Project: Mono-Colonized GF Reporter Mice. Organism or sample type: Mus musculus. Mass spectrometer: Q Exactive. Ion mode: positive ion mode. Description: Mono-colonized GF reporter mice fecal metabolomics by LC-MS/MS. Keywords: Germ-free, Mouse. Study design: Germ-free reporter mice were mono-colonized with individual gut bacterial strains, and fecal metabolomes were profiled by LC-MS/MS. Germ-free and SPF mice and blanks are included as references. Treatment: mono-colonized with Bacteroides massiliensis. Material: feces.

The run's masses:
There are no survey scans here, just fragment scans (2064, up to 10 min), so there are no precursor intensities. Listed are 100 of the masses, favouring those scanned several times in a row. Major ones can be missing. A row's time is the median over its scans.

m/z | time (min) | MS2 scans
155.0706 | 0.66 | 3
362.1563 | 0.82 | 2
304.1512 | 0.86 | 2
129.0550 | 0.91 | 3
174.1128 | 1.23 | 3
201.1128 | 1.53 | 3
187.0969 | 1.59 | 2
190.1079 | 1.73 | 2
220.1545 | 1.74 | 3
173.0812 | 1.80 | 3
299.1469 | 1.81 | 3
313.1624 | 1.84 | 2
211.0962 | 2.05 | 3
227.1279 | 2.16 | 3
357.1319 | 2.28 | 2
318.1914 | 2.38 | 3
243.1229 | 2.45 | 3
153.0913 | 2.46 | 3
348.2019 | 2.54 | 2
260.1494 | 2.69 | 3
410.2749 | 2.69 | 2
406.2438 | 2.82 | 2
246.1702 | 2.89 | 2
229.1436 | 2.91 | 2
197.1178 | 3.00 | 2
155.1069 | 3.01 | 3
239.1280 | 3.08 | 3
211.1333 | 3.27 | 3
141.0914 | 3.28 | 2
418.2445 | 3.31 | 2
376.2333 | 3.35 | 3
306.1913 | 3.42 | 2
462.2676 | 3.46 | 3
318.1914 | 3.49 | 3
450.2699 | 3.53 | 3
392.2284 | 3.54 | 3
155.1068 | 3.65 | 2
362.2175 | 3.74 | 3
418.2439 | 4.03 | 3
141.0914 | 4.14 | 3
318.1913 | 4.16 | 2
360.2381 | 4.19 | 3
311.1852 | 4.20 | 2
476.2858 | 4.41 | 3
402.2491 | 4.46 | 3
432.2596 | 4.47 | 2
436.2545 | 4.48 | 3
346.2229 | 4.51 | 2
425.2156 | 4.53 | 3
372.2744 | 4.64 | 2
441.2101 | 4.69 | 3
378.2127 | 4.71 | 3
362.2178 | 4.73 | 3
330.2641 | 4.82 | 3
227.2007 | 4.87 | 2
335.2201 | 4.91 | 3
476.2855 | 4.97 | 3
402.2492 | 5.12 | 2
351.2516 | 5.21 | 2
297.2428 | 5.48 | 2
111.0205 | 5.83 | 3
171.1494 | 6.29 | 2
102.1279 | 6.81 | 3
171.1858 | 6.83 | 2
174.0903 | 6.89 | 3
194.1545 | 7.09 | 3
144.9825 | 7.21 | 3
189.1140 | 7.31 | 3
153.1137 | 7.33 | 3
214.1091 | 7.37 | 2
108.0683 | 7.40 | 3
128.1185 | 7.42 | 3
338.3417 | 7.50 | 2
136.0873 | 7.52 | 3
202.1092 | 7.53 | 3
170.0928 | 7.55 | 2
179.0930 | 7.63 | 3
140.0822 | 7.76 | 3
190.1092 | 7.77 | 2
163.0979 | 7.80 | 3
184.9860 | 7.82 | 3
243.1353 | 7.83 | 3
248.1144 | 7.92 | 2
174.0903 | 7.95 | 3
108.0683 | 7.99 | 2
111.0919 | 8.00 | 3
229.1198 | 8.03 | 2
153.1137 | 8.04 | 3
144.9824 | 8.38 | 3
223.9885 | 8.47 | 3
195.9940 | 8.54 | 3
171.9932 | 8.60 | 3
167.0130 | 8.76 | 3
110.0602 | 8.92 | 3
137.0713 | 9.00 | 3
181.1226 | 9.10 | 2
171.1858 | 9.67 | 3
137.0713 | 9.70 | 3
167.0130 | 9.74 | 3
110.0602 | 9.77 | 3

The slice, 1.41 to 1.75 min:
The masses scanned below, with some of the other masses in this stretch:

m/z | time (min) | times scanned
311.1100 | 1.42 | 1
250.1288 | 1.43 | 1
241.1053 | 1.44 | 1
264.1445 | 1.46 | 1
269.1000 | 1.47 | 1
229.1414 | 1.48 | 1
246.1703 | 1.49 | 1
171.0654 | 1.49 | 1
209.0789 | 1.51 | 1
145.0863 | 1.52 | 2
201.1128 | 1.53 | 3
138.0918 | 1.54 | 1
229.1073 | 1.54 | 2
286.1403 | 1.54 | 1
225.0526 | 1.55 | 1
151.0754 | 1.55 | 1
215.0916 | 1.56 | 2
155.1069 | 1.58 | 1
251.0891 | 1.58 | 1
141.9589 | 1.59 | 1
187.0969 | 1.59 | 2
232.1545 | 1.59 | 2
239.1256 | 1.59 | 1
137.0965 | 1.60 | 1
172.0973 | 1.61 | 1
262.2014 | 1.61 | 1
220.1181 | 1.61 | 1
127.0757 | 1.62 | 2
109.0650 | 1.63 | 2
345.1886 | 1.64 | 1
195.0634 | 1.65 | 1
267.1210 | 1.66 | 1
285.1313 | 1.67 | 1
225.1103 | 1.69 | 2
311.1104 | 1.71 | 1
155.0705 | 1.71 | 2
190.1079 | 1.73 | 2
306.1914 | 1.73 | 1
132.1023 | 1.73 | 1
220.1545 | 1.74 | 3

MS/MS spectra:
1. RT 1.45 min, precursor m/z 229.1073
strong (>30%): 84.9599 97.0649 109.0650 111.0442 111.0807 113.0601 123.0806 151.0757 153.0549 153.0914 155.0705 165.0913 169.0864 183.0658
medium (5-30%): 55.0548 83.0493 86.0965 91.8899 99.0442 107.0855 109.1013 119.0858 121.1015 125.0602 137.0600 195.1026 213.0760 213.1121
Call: Formula C11H16O5 ([M+H]+), rings plus double bonds: 4. No structure assigned.
Fragment ions:
- 55.0548: C4H7+ (C7H10O5 lost)
- 83.0493: C5H7O+ (C6H10O4 lost)
- 97.0649: C6H9O+ (C5H8O4 lost)
- 99.0442: C5H7O2+ (C6H10O3 lost)
- 107.0855: C8H11+ (C3H6O5 lost)
- 109.0650: C7H9O+ (C4H8O4 lost)
- 109.1013: C8H13+ (C3H4O5 lost)
- 111.0442: C6H7O2+ (C5H10O3 lost)
- 111.0807: C7H11O+ (C4H6O4 lost)
- 113.0601: C6H9O2+ (C5H8O3 lost)
- 119.0858: C9H11+ (C2H6O5 lost)
- 125.0602: C7H9O2+ (C4H8O3 lost)
- 137.0600: C8H9O2+ (C3H8O3 lost)
- 151.0757: C9H11O2+ (C2H6O3 lost)
- 153.0549: C8H9O3+ (C3H8O2 lost)
- 153.0914: C9H13O2+ (C2H4O3 lost)
- 155.0705: C8H11O3+ (C3H6O2 lost)
- 165.0913: C10H13O2+ (CH2O2 + H2O lost)
- 169.0864: C9H13O3+ (C2H4O2 lost)
- 183.0658: C9H11O4+ (C2H6O lost)
- 213.0760: C10H13O5+ (CH4 lost)

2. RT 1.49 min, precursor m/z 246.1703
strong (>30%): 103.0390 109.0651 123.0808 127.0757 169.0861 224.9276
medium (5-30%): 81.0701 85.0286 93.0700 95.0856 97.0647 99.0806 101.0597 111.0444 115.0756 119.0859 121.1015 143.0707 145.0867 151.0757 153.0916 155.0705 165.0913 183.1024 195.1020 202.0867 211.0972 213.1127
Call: Ion C12H24NO4+, likely [M+NH4]+ of C12H20O4; structure open.
Fragment ions:
- 81.0701: C6H9+ (C6H15NO4 lost)
- 85.0286: C4H5O2+ (C8H19NO2 lost)
- 93.0700: C7H9+
- 95.0856: C7H11+ (C5H13NO4 lost)
- 97.0647: C6H9O+ (C6H15NO3 lost)
- 99.0806: C6H11O+ (C6H13NO3 lost)
- 101.0597: C5H9O2+ (C7H15NO2 lost)
- 103.0390: C4H7O3+ (C8H17NO lost)
- 109.0651: C7H9O+
- 111.0444: C6H7O2+
- 115.0756: C6H11O2+ (C6H13NO2 lost)
- 119.0859: C9H11+
- 127.0757: C7H11O2+ (C5H13NO2 lost)
- 143.0707: C7H11O3+ (C5H13NO lost)
- 145.0867: C7H13O3+ (C5H11NO lost)
- 151.0757: C9H11O2+
- 153.0916: C9H13O2+
- 165.0913: C10H13O2+
- 169.0861: C9H13O3+
- 183.1024: C10H15O3+

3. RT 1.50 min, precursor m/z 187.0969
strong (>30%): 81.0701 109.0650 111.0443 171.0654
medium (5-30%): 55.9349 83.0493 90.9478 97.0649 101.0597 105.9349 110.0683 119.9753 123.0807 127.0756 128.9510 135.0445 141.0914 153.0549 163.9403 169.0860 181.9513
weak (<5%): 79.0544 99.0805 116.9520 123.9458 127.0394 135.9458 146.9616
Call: The ion is C9H15O4+.
Fragment ions:
- 79.0544: C6H7+ (C3H8O4 lost)
- 81.0701: C6H9+ (C3H6O4 lost)
- 83.0493: C5H7O+ (C4H8O3 lost)
- 97.0649: C6H9O+ (C3H6O3 lost)
- 99.0805: C6H11O+ (C3H4O3 lost)
- 101.0597: C5H9O2+ (C4H6O2 lost)
- 109.0650: C7H9O+ (C2H6O3 lost)
- 111.0443: C6H7O2+ (C3H8O2 lost)
- 127.0394: C6H7O3+ (C3H8O lost)
- 127.0756: C7H11O2+ (C2H4O2 lost)
- 135.0445: C8H7O2+
- 141.0914: C8H13O2+ (CH2O2 lost)
- 153.0549: C8H9O3+
- 169.0860: C9H13O3+ (H2O lost)
- 171.0654: C8H11O4+ (CH4 lost)

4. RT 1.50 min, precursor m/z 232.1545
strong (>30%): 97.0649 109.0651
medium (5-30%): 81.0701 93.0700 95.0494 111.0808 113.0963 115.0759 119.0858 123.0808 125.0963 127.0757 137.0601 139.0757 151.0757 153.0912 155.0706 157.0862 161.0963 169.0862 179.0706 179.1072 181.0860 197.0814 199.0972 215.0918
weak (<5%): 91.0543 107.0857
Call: Ion C11H22NO4+, likely [M+NH4]+ of C11H18O4; structure open.
Fragment ions:
- 81.0701: C6H9+ (C5H13NO4 lost)
- 91.0543: C7H7+
- 93.0700: C7H9+
- 95.0494: C6H7O+
- 97.0649: C6H9O+ (C5H13NO3 lost)
- 107.0857: C8H11+
- 109.0651: C7H9O+
- 111.0808: C7H11O+ (C4H11NO3 lost)
- 113.0963: C7H13O+ (C4H9NO3 lost)
- 115.0759: C6H11O2+ (C5H11NO2 lost)
- 119.0858: C9H11+
- 125.0963: C8H13O+ (C3H9NO3 lost)
- 127.0757: C7H11O2+ (C4H11NO2 lost)
- 137.0601: C8H9O2+
- 139.0757: C8H11O2+
- 151.0757: C9H11O2+
- 153.0912: C9H13O2+
- 155.0706: C8H11O3+
- 157.0862: C8H13O3+ (C3H9NO lost)
- 161.0963: C11H13O+
- 169.0862: C9H13O3+
- 179.1072: C11H15O2+ (2 H2O + NH3 lost)

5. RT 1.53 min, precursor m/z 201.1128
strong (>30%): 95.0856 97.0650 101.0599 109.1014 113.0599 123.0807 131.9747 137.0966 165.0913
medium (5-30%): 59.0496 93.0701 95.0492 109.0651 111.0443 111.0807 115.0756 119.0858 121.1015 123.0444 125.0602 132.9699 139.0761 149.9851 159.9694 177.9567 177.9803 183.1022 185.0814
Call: The ion is C10H17O4+.
Fragment ions:
- 59.0496: C3H7O+ (C7H10O3 lost)
- 93.0701: C7H9+ (C3H8O4 lost)
- 95.0492: C6H7O+ (C4H10O3 lost)
- 95.0856: C7H11+ (C3H6O4 lost)
- 97.0650: C6H9O+ (C4H8O3 lost)
- 101.0599: C5H9O2+ (C5H8O2 lost)
- 109.0651: C7H9O+ (C3H8O3 lost)
- 109.1014: C8H13+ (C2H4O4 lost)
- 111.0443: C6H7O2+ (C4H10O2 lost)
- 111.0807: C7H11O+ (C3H6O3 lost)
- 113.0599: C6H9O2+ (C4H8O2 lost)
- 115.0756: C6H11O2+ (C4H6O2 lost)
- 119.0858: C9H11+
- 123.0444: C7H7O2+
- 125.0602: C7H9O2+ (C3H8O2 lost)
- 139.0761: C8H11O2+ (C2H6O2 lost)
- 165.0913: C10H13O2+ (2 H2O lost)
- 183.1022: C10H15O3+ (H2O lost)
- 185.0814: C9H13O4+ (CH4 lost)

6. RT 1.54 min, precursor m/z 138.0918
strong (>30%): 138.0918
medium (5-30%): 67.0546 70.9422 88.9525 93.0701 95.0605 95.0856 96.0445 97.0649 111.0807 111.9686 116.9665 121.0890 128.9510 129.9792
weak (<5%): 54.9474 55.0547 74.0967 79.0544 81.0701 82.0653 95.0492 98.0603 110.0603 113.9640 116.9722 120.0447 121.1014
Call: Ion formula probably C8H12NO+. The call may need more than this one scan.

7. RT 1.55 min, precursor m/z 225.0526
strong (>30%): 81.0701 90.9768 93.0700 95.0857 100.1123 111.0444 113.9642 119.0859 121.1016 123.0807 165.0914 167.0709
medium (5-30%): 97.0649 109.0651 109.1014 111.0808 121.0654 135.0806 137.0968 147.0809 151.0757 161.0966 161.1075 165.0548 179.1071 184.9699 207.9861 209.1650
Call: Ion formula probably C9H14KO4+.
Fragment ions:
- 81.0701: C6H9+ (C3H5KO4 lost)
- 93.0700: C7H9+ (C2H5KO4 lost)
- 95.0857: C7H11+ (C2H3KO4 lost)
- 97.0649: C6H9O+ (C3H5KO3 lost)
- 109.0651: C7H9O+ (C2H5KO3 lost)
- 111.0444: C6H7O2+ (C3H7KO2 lost)
- 111.0808: C7H11O+ (C2H3KO3 lost)
- 121.0654: C8H9O+
- 135.0806: C9H11O+
- 151.0757: C9H11O2+
- 167.0709: C9H11O3+

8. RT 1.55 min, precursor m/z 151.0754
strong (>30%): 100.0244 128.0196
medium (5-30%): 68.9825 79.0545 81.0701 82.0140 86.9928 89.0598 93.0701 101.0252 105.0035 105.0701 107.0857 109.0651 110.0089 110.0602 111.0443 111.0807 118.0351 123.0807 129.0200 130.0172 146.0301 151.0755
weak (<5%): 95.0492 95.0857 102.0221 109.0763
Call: The ion is C9H11O2+. Some main peaks are unassigned, so the spectrum may be mixed.

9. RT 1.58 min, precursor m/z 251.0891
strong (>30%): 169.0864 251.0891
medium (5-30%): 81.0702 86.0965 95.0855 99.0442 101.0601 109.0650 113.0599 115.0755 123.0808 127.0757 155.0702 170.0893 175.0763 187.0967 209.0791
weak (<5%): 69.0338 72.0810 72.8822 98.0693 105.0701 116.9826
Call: Elutes with scan 1, and the two masses fit one molecule, C11H16O5, as [M+H]+ there and [M+Na]+ here. From this scan alone: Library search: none. No confident formula. Losses from the precursor: C2H2O to 209.0791. Small ions: 127.0757 C7H11O2+, 115.0755 C6H11O2+, 113.0599 C6H9O2+, 109.0650 C7H9O+, 105.0701 C8H9+, 101.0601 C5H9O2+, 99.0442 C5H7O2+, 95.0855 C7H11+, 86.0965 C5H12N+, 81.0702 C6H9+, 72.0810 C4H10N+, 69.0338 C4H5O+.

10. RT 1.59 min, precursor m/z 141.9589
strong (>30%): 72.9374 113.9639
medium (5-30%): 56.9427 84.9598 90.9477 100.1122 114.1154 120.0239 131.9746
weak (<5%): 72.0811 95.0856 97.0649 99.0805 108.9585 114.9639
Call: Reads as inorganic or metal-containing ion.

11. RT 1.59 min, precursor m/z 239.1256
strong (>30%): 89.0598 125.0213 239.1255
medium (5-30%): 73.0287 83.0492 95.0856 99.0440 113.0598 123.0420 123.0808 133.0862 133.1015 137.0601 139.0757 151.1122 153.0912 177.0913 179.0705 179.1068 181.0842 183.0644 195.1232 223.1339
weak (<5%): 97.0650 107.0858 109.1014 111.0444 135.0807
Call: Ion C11H20NaO4+, likely [M+Na]+ of C11H20O4; structure open.
Fragment ions:
- 73.0287: C3H5O2+ (C8H15NaO2 lost)
- 83.0492: C5H7O+ (C6H13NaO3 lost)
- 89.0598: C4H9O2+ (C7H11NaO2 lost)
- 95.0856: C7H11+ (C4H9NaO4 lost)
- 97.0650: C6H9O+ (C5H11NaO3 lost)
- 99.0440: C5H7O2+ (C6H13NaO2 lost)
- 107.0858: C8H11+
- 109.1014: C8H13+ (C3H7NaO4 lost)
- 111.0444: C6H7O2+
- 113.0598: C6H9O2+ (C5H11NaO2 lost)
- 123.0420: C5H8NaO2+ (C6H12O2 lost)
- 125.0213: C4H6NaO3+ (C7H14O lost)
- 133.0862: C6H13O3+ (C5H7NaO lost)
- 133.1015: C10H13+
- 135.0807: C9H11O+
- 137.0601: C8H9O2+
- 139.0757: C8H11O2+
- 151.1122: C10H15O+
- 153.0912: C9H13O2+
- 179.1068: C11H15O2+
- 181.0842: C8H14NaO3+ (C3H6O lost)
- 239.1255: C11H20NaO4+ (precursor)

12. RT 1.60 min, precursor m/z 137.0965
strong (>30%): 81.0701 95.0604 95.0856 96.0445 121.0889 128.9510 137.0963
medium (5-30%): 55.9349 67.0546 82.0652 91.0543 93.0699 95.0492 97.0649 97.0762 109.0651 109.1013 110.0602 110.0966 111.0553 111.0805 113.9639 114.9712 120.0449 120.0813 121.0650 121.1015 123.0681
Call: The ion is C9H13O+. Another ion of the same compound would help confirm this.

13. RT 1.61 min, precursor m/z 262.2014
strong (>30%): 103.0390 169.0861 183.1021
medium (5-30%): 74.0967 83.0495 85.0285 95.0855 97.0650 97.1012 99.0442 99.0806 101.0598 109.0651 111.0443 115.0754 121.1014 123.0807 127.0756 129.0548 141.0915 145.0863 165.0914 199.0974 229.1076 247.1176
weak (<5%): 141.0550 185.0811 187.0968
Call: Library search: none. Ranked ion formulas (unconfirmed): C13H28NO4+, score 0.22. Small ions: 145.0863 C7H13O3+, 103.0390 C4H7O3+, 101.0598 C5H9O2+, 99.0806 C6H11O+, 97.1012 C7H13+, 74.0967 C4H12N+.

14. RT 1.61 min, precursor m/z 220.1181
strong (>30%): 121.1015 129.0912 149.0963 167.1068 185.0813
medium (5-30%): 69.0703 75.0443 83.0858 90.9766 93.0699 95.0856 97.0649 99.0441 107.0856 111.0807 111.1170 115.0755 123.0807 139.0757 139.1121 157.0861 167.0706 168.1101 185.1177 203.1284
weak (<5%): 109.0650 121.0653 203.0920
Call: Ion C9H18NO5+, likely [M+NH4]+ of C9H14O5; structure open.
Fragment ions:
- 69.0703: C5H9+ (C4H9NO5 lost)
- 75.0443: C3H7O2+ (C6H11NO3 lost)
- 83.0858: C6H11+ (C3H7NO5 lost)
- 93.0699: C7H9+
- 95.0856: C7H11+ (C2H7NO5 lost)
- 97.0649: C6H9O+ (C3H9NO4 lost)
- 99.0441: C5H7O2+ (C4H11NO3 lost)
- 107.0856: C8H11+
- 109.0650: C7H9O+
- 111.0807: C7H11O+ (C2H7NO4 lost)
- 111.1170: C8H15+ (CH3NO5 lost)
- 115.0755: C6H11O2+ (C3H7NO3 lost)
- 121.0653: C8H9O+
- 129.0912: C7H13O2+ (C2H5NO3 lost)
- 139.0757: C8H11O2+
- 157.0861: C8H13O3+ (CH5NO2 lost)
- 167.0706: C9H11O3+ (2 H2O + NH3 lost)
- 185.0813: C9H13O4+ (H2O + NH3 lost)
- 203.0920: C9H15O5+ (NH3 lost)

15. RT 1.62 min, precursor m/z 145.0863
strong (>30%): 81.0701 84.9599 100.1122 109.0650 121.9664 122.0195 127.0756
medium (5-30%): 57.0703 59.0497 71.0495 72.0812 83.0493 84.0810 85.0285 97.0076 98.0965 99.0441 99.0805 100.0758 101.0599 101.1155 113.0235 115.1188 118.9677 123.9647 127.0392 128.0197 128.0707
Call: Ion C7H13O3+, likely [M+H]+ of C7H12O3; structure open. Some main peaks are unassigned, so the spectrum may be mixed.

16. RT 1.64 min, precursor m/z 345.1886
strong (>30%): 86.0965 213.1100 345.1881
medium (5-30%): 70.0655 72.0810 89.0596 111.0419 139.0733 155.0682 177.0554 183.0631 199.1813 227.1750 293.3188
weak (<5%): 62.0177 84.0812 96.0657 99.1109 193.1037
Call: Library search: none. No confident formula. Small ions: 89.0596 C4H9O2+, 86.0965 C5H12N+, 72.0810 C4H10N+, 70.0655 C4H8N+.

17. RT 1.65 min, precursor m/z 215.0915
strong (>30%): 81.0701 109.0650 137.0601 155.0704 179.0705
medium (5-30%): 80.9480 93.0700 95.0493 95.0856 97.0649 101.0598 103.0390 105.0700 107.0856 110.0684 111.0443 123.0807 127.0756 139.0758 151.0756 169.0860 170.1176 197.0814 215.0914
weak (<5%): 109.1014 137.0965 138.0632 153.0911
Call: The ion is C10H15O5+.
Fragment ions:
- 81.0701: C6H9+ (C4H6O5 lost)
- 93.0700: C7H9+ (C3H6O5 lost)
- 95.0493: C6H7O+ (C4H8O4 lost)
- 95.0856: C7H11+ (C3H4O5 lost)
- 97.0649: C6H9O+ (C4H6O4 lost)
- 101.0598: C5H9O2+ (C5H6O3 lost)
- 103.0390: C4H7O3+ (C6H8O2 lost)
- 105.0700: C8H9+ (C2H6O5 lost)
- 107.0856: C8H11+ (C2H4O5 lost)
- 109.0650: C7H9O+ (C3H6O4 lost)
- 109.1014: C8H13+ (C2H2O5 lost)
- 111.0443: C6H7O2+ (C4H8O3 lost)
- 127.0756: C7H11O2+ (C3H4O3 lost)
- 137.0601: C8H9O2+ (C2H6O3 lost)
- 139.0758: C8H11O2+ (C2H4O3 lost)
- 151.0756: C9H11O2+ (CH2O2 + H2O lost)
- 153.0911: C9H13O2+ (CH2O3 lost)
- 155.0704: C8H11O3+ (C2H4O2 lost)
- 169.0860: C9H13O3+ (CH2O2 lost)
- 179.0705: C10H11O3+ (2 H2O lost)
- 197.0814: C10H13O4+ (H2O lost)
- 215.0914: C10H15O5+ (precursor)

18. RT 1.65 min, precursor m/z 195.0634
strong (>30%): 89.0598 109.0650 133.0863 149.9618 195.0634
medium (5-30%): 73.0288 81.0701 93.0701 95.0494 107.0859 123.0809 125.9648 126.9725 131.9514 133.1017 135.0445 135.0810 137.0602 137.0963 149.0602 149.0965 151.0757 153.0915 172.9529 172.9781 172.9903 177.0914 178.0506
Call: The ion is C8H12NaO4+. Another ion of the same compound would help confirm this.

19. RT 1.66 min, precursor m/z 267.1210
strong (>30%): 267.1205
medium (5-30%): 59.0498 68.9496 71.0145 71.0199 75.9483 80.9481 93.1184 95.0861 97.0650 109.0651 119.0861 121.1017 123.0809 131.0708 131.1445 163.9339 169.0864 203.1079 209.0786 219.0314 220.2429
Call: Ion formula probably C12H20NaO5+. Another ion of the same compound would help confirm this.
Fragment ions:
- 59.0498: C3H7O+
- 95.0861: C7H11+ (C5H9NaO5 lost)
- 97.0650: C6H9O+ (C6H11NaO4 lost)
- 109.0651: C7H9O+ (C5H11NaO4 lost)
- 119.0861: C9H11+
- 131.0708: C6H11O3+ (C6H9NaO2 lost)
- 169.0864: C9H13O3+ (C3H7NaO2 lost)
- 209.0786: C9H14NaO4+ (C3H6O lost)
- 267.1205: C12H20NaO5+ (precursor)

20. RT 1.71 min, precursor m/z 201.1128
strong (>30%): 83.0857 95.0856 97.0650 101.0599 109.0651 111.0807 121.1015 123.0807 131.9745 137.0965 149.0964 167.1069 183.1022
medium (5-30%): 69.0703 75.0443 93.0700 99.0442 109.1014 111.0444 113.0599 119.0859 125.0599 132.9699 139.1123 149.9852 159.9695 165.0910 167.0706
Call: The ion is C10H17O4+.
Fragment ions:
- 69.0703: C5H9+ (C5H8O4 lost)
- 75.0443: C3H7O2+ (C7H10O2 lost)
- 83.0857: C6H11+ (C4H6O4 lost)
- 93.0700: C7H9+ (C3H8O4 lost)
- 95.0856: C7H11+ (C3H6O4 lost)
- 97.0650: C6H9O+ (C4H8O3 lost)
- 99.0442: C5H7O2+ (C5H10O2 lost)
- 101.0599: C5H9O2+ (C5H8O2 lost)
- 109.0651: C7H9O+ (C3H8O3 lost)
- 109.1014: C8H13+ (C2H4O4 lost)
- 111.0444: C6H7O2+ (C4H10O2 lost)
- 111.0807: C7H11O+ (C3H6O3 lost)
- 113.0599: C6H9O2+ (C4H8O2 lost)
- 119.0859: C9H11+
- 125.0599: C7H9O2+ (C3H8O2 lost)
- 139.1123: C9H15O+ (CH2O3 lost)
- 165.0910: C10H13O2+ (2 H2O lost)
- 167.0706: C9H11O3+
- 183.1022: C10H15O3+ (H2O lost)

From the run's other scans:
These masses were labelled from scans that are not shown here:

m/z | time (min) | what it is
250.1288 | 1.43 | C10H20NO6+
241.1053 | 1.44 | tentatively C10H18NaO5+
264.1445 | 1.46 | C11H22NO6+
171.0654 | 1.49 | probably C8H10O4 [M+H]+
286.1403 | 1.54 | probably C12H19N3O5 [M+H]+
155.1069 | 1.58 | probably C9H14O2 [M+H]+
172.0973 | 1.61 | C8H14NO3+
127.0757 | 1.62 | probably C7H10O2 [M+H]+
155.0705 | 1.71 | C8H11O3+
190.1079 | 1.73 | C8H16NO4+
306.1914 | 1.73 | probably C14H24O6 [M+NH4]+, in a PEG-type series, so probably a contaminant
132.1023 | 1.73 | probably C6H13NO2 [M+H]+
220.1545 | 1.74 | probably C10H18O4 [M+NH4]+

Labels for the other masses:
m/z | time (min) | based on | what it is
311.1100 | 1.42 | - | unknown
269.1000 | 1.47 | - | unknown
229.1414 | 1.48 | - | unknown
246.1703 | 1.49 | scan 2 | probably C12H20O4 [M+NH4]+
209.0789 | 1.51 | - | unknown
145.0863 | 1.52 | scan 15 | probably C7H12O3 [M+H]+ (the spectrum may be mixed)
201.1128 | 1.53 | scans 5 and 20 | C10H17O4+
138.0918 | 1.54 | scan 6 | tentatively C8H12NO+
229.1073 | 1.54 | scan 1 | probably C11H16O5 [M+H]+
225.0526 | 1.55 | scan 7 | tentatively C9H14KO4+
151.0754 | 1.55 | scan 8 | probably C9H11O2+ (the spectrum may be mixed)
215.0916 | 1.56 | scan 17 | C10H15O5+
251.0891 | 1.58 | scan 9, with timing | probably [M+Na]+ of the molecule that gives 229.1073 (C11H16O5)
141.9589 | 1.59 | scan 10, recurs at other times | probably an inorganic or metal-containing ion (perhaps background, or a peak's tail)
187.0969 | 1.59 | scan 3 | C9H15O4+
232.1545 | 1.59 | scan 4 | probably C11H18O4 [M+NH4]+
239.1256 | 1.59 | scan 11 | probably C11H20O4 [M+Na]+
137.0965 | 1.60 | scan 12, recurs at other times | probably C9H13O+ (perhaps background, or a peak's tail)
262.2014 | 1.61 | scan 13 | unknown
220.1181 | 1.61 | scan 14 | probably C9H14O5 [M+NH4]+
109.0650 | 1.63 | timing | probably [M+H-H2O]+ of the molecule that gives 127.0757 (C7H10O2)
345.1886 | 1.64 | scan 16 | unknown
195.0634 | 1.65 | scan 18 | probably C8H12NaO4+
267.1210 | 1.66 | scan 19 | tentatively C12H20NaO5+
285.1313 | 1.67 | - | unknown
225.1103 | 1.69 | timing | probably [M+Na]+ of the molecule that gives 220.1545 (C10H18O4)
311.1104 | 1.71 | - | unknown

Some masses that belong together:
- At 1.54 min, 2 masses probably come from one molecule, C11H16O5: 229.1073 [M+H]+ and 251.0891 [M+Na]+.
- At 1.62 min, 2 masses probably come from one molecule, C7H10O2: 127.0757 [M+H]+ and 109.0650 [M+H-H2O]+.
- At 1.74 min, 2 masses probably come from one molecule, C10H18O4: 220.1545 [M+NH4]+ and 225.1103 [M+Na]+.